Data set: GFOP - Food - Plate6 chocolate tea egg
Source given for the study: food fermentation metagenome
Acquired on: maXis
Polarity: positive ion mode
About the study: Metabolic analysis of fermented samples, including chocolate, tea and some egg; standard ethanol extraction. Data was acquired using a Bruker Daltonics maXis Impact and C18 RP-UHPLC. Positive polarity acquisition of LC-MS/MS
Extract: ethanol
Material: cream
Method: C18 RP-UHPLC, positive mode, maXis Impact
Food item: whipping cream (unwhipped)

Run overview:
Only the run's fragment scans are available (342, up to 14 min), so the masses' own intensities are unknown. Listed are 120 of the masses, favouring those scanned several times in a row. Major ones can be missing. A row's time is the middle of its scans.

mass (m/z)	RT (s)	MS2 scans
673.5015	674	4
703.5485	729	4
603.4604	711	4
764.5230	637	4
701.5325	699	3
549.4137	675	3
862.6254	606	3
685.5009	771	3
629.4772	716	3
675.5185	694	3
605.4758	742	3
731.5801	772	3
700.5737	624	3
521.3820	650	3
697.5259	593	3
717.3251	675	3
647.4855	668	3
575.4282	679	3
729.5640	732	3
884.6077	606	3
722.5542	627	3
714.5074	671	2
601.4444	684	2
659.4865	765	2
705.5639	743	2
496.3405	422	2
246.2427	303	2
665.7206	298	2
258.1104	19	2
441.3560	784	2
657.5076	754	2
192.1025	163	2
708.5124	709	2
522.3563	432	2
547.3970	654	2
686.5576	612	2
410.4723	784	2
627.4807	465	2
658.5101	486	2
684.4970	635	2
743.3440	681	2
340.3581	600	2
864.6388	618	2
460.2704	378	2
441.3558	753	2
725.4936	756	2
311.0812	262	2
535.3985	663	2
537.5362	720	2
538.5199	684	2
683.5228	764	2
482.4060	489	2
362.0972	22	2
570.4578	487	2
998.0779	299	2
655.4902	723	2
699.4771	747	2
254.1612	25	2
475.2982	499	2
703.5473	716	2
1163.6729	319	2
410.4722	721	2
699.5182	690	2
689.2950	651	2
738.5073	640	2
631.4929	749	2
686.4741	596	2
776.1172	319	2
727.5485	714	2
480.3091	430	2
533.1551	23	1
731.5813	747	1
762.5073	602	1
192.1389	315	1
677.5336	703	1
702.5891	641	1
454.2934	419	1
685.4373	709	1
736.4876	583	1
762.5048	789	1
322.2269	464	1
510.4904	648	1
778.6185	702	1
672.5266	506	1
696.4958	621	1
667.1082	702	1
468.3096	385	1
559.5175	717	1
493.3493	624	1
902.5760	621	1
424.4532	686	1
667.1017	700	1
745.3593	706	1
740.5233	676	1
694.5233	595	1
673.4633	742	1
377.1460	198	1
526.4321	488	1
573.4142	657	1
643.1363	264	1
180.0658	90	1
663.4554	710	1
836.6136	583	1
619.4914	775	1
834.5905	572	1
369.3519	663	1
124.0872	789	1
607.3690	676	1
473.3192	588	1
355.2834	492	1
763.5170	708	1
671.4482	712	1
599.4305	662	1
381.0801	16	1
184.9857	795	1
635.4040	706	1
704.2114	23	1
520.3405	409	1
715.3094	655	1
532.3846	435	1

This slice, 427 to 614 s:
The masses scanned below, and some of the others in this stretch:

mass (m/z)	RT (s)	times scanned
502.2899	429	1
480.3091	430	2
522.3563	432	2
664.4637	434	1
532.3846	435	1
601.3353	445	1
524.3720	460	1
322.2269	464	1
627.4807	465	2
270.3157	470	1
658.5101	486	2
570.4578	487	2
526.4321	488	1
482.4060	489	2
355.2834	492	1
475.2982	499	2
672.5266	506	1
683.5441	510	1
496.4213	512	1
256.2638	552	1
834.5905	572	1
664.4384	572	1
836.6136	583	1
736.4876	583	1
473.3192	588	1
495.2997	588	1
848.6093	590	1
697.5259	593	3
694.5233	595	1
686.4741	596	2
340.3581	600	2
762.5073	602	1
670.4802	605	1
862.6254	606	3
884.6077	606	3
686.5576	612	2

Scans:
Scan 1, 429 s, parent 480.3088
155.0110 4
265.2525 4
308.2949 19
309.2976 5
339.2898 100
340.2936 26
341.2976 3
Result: LPE 18:1, C23H46NO7P, [M+H]+; lysophosphatidylethanolamine by its class-specific fragments.
Assigned peaks:
- 155.0110 = C3H8O5P+
- 265.2525 = C18H33O+
- 308.2949 = C20H38NO+ loss of C3H9O6P
- 339.2898 = C21H39O3+ loss of C2H8NO4P

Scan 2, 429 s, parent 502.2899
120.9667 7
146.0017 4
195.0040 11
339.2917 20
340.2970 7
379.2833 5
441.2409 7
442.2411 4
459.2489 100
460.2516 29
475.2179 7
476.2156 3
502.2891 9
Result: Elutes with scan 1, and together they fit one molecule, C23H46NO7P, as [M+H]+ there and [M+Na]+ here. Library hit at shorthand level: LPE 18:1 | C23H46NO7P | [M+Na]+. Double-bond position and branching are not determined. Belongs to lysophosphatidylethanolamine.
Assigned peaks:
- 195.0040 = C3H9NaO6P+
- 379.2833 = C21H40NaO4+ loss of C2H6NO3P
- 459.2489 = C21H41NaO7P+ loss of C2H5N
- 502.2891 = C23H46NNaO7P+ (precursor)

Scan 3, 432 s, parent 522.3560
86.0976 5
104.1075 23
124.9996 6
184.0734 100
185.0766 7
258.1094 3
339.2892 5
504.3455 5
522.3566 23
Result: Fragments are those of a lysophosphatidylcholine. Mass fits LPC 18:1, C26H52NO7P, as [M+H]+.
Assigned peaks:
- 86.0976 = C5H12N+
- 104.1075 = C5H14NO+
- 124.9996 = C2H6O4P+
- 184.0734 = C5H15NO4P+
- 339.2892 = C21H39O3+ loss of C5H14NO4P
- 504.3455 = C26H51NO6P+ loss of H2O
- 522.3566 = C26H53NO7P+ (precursor)

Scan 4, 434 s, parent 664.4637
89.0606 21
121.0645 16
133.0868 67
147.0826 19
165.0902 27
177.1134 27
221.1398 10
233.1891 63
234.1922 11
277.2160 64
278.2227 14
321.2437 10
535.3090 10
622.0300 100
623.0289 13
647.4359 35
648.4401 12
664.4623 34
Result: Tentative composition C34H66NO11+. This spectrum alone may not be enough to confirm it.

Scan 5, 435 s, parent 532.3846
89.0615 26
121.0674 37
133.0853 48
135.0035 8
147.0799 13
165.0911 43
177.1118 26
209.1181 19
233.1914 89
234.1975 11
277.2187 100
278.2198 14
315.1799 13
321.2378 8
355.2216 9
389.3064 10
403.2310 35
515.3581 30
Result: Tentative composition C28H54NO8+. This spectrum alone may not be enough to confirm it.

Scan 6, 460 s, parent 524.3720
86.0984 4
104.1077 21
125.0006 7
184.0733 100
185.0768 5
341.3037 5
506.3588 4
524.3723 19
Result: lysophosphatidylcholine; LPC 18:0; C26H54NO7P; [M+H]+.
Assigned peaks:
- 104.1077 = C5H14NO+
- 125.0006 = C2H6O4P+
- 184.0733 = C5H15NO4P+
- 524.3723 = C26H55NO7P+ (precursor)

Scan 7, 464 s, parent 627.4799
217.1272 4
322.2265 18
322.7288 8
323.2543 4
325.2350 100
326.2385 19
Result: The ion is C34H68NaO8+. Estimated probability 0.99.
Assigned peaks:
- 325.2350 = C17H34NaO4+

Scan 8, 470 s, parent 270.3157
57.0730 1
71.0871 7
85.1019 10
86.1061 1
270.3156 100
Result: The ion is C18H40N+. Estimated probability 1.00. Likely class: Organonitrogen compounds.
Assigned peaks:
- 85.1019 = C6H13+ loss of C12H27N
- 270.3156 = C18H40N+ (precursor)

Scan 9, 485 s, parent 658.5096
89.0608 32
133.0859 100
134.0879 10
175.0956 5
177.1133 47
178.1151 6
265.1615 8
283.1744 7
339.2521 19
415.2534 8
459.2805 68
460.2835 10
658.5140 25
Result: C33H72NO11+; most likely C33H68O11 as [M+NH4]+. No structure assigned. Estimated probability 0.90.
Assigned peaks:
- 89.0608 = C4H9O2+
- 133.0859 = C6H13O3+
- 177.1133 = C8H17O4+
- 415.2534 = C18H39O10+
- 459.2805 = C20H43O11+ loss of C13H29N
- 658.5140 = C33H72NO11+ (precursor)
Candidates for C33H68O11 [M+NH4]+, with the chance of each:
- CCCCCCCCCCCC(C)OCCOCCOCCOCCOCCOCCOCCOCCOCCOCCO: 0.13
- C13-Alcohol-10-ethoxylate, CCCCCCCCCCCCCOCCOCCOCCOCCOCCOCCOCCOCCOCCOCCO: 0.11
- other: 0.76

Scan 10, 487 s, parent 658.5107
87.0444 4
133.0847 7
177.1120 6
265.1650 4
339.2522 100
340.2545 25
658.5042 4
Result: Tentative composition C33H72NO11+.

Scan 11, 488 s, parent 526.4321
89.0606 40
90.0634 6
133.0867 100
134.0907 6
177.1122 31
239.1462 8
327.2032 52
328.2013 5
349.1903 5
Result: C27H60NO8+; most likely C27H56O8 as [M+NH4]+. No structure assigned. Estimated probability 0.97.
Candidates for C27H56O8 [M+NH4]+, with the chance of each:
- CCCCCCCCCCCCCOCCOCCOCCOCCOCCOCCOCCO: 0.19
- CCCCCCCCCCCC(C)OCCOCCOCCOCCOCCOCCOCCO (in silico): 0.10
- other: 0.71

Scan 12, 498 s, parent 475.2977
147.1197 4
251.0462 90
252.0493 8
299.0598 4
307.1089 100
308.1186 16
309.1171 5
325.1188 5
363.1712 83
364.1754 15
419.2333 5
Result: C28H44O4P+; most likely C28H43O4P as [M+H]+. No structure assigned.

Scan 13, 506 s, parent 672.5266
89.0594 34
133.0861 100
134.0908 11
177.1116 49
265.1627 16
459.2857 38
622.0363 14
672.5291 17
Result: C34H74NO11+; most likely C34H70O11 as [M+NH4]+. No structure assigned. Estimated probability 0.89. Likely class: Organooxygen compounds.
Assigned peaks:
- 89.0594 = C4H9O2+
- 133.0861 = C6H13O3+
- 177.1116 = C8H17O4+
- 672.5291 = C34H74NO11+ (precursor)
Candidates for C34H70O11 [M+NH4]+, with the chance of each:
- CCCCCCCCCCCCCCOCCOCCOCCOCCOCCOCCOCCOCCOCCOCCO: 0.28
- CCCCCCCCCCCCC(C)OCCOCCOCCOCCOCCOCCOCCOCCOCCOCCO (in silico): 0.05
- other: 0.67

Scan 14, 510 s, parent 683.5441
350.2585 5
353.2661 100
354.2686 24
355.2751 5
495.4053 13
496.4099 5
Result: The ion is C38H76NaO8+. Estimated probability 0.99.
Assigned peaks:
- 353.2661 = C19H38NaO4+

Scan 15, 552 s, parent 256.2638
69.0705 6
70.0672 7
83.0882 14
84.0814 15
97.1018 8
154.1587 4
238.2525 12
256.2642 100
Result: C16H34NO+; most likely C16H33NO as [M+H]+. No structure assigned. Estimated probability 0.96.
Assigned peaks:
- 69.0705 = C5H9+ loss of C11H25NO
- 84.0814 = C5H10N+ loss of C11H24O
- 97.1018 = C7H13+ loss of C9H21NO
- 154.1587 = C10H20N+ loss of C6H14O
- 238.2525 = C16H32N+ loss of H2O
- 256.2642 = C16H34NO+ (precursor)

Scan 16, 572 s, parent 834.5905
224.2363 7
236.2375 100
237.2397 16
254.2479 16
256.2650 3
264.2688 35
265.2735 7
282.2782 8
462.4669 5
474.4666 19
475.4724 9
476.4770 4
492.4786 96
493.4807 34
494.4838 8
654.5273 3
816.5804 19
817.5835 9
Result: C44H84NO13+; most likely C44H83NO13 as [M+H]+. No structure assigned. Estimated probability 0.96. Likely class: Sphingolipids.
Assigned peaks:
- 236.2375 = C16H30N+
- 254.2479 = C16H32NO+
- 264.2688 = C18H34N+
- 462.4669 = C31H60NO+
- 474.4666 = C32H60NO+
- 492.4786 = C32H62NO2+

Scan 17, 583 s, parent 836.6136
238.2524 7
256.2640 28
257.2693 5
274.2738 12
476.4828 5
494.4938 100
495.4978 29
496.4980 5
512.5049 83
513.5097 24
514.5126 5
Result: Likely the lipid Hex2Cer 32:0;O2 (C44H85NO13, [M+H]+). Estimated probability 0.73.
Assigned peaks:
- 238.2524 = C16H32N+
- 256.2640 = C16H34NO+
- 274.2738 = C16H36NO2+
- 476.4828 = C32H62NO+
- 494.4938 = C32H64NO2+
- 512.5049 = C32H66NO3+

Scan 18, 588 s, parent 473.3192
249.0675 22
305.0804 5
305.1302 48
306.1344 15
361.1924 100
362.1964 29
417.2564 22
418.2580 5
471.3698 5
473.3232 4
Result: C29H46O3P+; most likely C29H45O3P as [M+H]+. No structure assigned. Estimated probability 0.94.
Assigned peaks:
- 249.0675 = C13H14O3P+
- 305.1302 = C17H22O3P+ loss of C12H24
- 361.1924 = C21H30O3P+ loss of C8H16
- 417.2564 = C25H38O3P+ loss of C4H8
- 473.3232 = C29H46O3P+ (precursor)
Candidates for C29H45O3P [M+H]+, with the chance of each:
- CC(C)(C)c1ccc(OP(C)(=O)Oc2ccc(C(C)(C)C)cc2C(C)(C)C)c(C(C)(C)C)c1: 0.25
- bis(2,4-ditert-butylphenyl) methyl phosphite, COP(Oc1ccc(C(C)(C)C)cc1C(C)(C)C)Oc1ccc(C(C)(C)C)cc1C(C)(C)C: 0.14
- Cc1cc(C(C)(C)C)c(OP(O)Oc2ccc(C(C)(C)C)cc2C(C)(C)C)c(C(C)(C)C)c1: 0.11
- other: 0.50

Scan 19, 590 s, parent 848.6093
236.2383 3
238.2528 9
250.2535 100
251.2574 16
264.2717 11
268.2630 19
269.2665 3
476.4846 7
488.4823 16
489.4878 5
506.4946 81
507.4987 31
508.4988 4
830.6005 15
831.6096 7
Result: C45H86NO13+; most likely C45H85NO13 as [M+H]+. No structure assigned. Estimated probability 0.99.
Assigned peaks:
- 238.2528 = C16H32N+
- 250.2535 = C17H32N+
- 268.2630 = C17H34NO+
- 476.4846 = C32H62NO+
- 488.4823 = C33H62NO+
- 506.4946 = C33H64NO2+
- 830.6005 = C45H84NO12+ loss of H2O

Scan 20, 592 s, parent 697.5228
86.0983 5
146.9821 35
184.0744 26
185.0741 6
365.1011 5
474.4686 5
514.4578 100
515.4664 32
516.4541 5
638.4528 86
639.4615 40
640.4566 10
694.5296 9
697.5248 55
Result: The ion is C37H75N2NaO6P+. Estimated probability 0.93.
Assigned peaks:
- 146.9821 = C2H5NaO4P+
- 474.4686 = C32H60NO+
- 638.4528 = C34H66NNaO6P+ loss of C3H9N
- 697.5248 = C37H75N2NaO6P+ (precursor)

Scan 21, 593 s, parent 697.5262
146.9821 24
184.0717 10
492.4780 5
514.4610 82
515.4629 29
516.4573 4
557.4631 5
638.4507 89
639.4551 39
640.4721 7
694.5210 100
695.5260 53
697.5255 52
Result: The ion is C37H75N2NaO6P+.

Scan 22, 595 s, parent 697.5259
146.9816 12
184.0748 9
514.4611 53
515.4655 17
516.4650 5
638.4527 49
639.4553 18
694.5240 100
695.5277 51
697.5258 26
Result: The ion is C37H75N2NaO6P+.

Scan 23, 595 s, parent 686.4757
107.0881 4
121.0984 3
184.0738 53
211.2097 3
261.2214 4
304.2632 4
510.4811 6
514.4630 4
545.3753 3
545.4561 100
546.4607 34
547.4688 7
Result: The ion is C37H69NO8P+. Estimated probability 1.00. Likely class: Glycerophospholipids.
Assigned peaks:
- 184.0738 = C5H15NO4P+
- 545.4561 = C35H61O4+ loss of C2H8NO4P

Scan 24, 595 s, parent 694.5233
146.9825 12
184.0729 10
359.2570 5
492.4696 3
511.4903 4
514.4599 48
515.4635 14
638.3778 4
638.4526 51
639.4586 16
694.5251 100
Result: The ion is C38H73NNaO8+.

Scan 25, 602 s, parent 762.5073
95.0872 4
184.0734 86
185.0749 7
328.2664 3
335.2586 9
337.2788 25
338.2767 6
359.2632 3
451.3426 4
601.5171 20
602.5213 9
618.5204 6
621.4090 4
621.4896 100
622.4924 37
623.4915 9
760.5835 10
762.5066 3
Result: The ion is C43H73NO8P+. Estimated probability 0.98. Likely class: Glycerophospholipids.
Assigned peaks:
- 184.0734 = C5H15NO4P+
- 335.2586 = C21H35O3+
- 451.3426 = C27H47O5+
- 621.4896 = C41H65O4+ loss of C2H8NO4P
- 762.5066 = C43H73NO8P+ (precursor)

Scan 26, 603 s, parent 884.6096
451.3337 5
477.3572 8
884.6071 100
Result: Tentatively the lipid Hex2Cer 34:1;O2 (C46H87NO13, [M+Na]+). This ion alone may not settle the call. Estimated probability 0.65.

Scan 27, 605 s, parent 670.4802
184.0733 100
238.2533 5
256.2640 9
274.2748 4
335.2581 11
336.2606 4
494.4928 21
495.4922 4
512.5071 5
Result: The ion is best explained as C37H69NO7P+.
Assigned peaks:
- 184.0733 = C5H15NO4P+
- 238.2533 = C16H32N+
- 256.2640 = C16H34NO+
- 274.2748 = C16H36NO2+
- 335.2581 = C21H35O3+
- 494.4928 = C32H64NO2+ loss of C5H5O5P

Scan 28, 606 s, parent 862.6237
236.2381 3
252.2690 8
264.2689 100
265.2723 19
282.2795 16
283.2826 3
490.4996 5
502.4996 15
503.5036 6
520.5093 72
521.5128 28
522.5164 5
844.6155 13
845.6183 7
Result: Elutes with scan 26, and the two masses fit one molecule, C46H87NO13, as [M+Na]+ there and [M+H]+ here. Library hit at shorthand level: Hex2Cer 18:1;O2/16:0 | C46H87NO13 | [M+H]+.
Assigned peaks:
- 252.2690 = C17H34N+
- 264.2689 = C18H34N+
- 282.2795 = C18H36NO+
- 490.4996 = C33H64NO+
- 502.4996 = C34H64NO+
- 520.5093 = C34H66NO2+
- 844.6155 = C46H86NO12+ loss of H2O

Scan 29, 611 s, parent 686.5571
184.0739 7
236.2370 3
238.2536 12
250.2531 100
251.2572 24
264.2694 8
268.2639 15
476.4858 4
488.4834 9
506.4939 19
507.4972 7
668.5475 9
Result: Tentatively the lipid HexCer 33:1;O2 (C39H75NO8, [M+H]+). Estimated probability 0.56.
Assigned peaks:
- 238.2536 = C16H32N+
- 250.2531 = C17H32N+
- 264.2694 = C18H34N+
- 268.2639 = C17H34NO+
- 488.4834 = C33H62NO+ loss of C6H14O7
- 506.4939 = C33H64NO2+ loss of C6H12O6
- 668.5475 = C39H74NO7+ loss of H2O

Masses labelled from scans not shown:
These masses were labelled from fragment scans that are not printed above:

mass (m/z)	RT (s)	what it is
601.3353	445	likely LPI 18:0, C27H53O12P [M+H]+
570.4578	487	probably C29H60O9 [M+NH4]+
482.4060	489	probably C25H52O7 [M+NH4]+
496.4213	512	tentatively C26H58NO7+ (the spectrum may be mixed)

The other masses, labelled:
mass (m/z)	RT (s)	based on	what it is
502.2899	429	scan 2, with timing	probably [M+Na]+ of the molecule that gives 480.3091 (LPE 18:1)
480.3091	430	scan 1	LPE 18:1, C23H46NO7P [M+H]+
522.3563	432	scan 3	LPC 18:1, C26H52NO7P [M+H]+
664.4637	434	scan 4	tentatively C34H66NO11+
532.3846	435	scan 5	tentatively C28H54NO8+
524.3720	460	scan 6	LPC 18:0, C26H54NO7P [M+H]+
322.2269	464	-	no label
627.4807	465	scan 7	C34H68NaO8+
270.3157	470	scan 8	C18H40N+
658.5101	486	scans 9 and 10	probably C33H68O11 [M+NH4]+
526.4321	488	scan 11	probably C27H56O8 [M+NH4]+
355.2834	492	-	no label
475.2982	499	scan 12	probably C28H43O4P [M+H]+
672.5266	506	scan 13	probably C34H70O11 [M+NH4]+
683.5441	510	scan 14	C38H76NaO8+
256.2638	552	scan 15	probably C16H33NO [M+H]+
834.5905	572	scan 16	probably C44H83NO13 [M+H]+
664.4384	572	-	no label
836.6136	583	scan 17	likely Hex2Cer 32:0;O2, C44H85NO13 [M+H]+
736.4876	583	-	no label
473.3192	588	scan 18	probably C29H45O3P [M+H]+
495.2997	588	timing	probably [M+Na]+ of the molecule that gives 473.3192 (C29H45O3P)
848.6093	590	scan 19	probably C45H85NO13 [M+H]+
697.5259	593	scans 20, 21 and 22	C37H75N2NaO6P+
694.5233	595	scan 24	probably C38H73NNaO8+
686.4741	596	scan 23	C37H69NO8P+
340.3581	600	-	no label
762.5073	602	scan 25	C43H73NO8P+
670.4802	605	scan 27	C37H69NO7P+
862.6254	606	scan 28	putatively Hex2Cer 18:1;O2/16:0, C46H87NO13 [M+H]+
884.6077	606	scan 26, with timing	probably [M+Na]+ of the molecule that gives 862.6254 (putatively Hex2Cer 18:1;O2/16:0)
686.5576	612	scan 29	tentatively HexCer 33:1;O2, C39H75NO8 [M+H]+

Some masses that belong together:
- At 430 s, 2 masses probably come from one molecule, LPE 18:1 (C23H46NO7P): 480.3091 [M+H]+ and 502.2899 [M+Na]+.
- At 588 s, 2 masses probably come from one molecule, C29H45O3P: 473.3192 [M+H]+ and 495.2997 [M+Na]+.
- At 606 s, 2 masses probably come from one molecule, putatively Hex2Cer 18:1;O2/16:0 (C46H87NO13): 862.6254 [M+H]+ and 884.6077 [M+Na]+.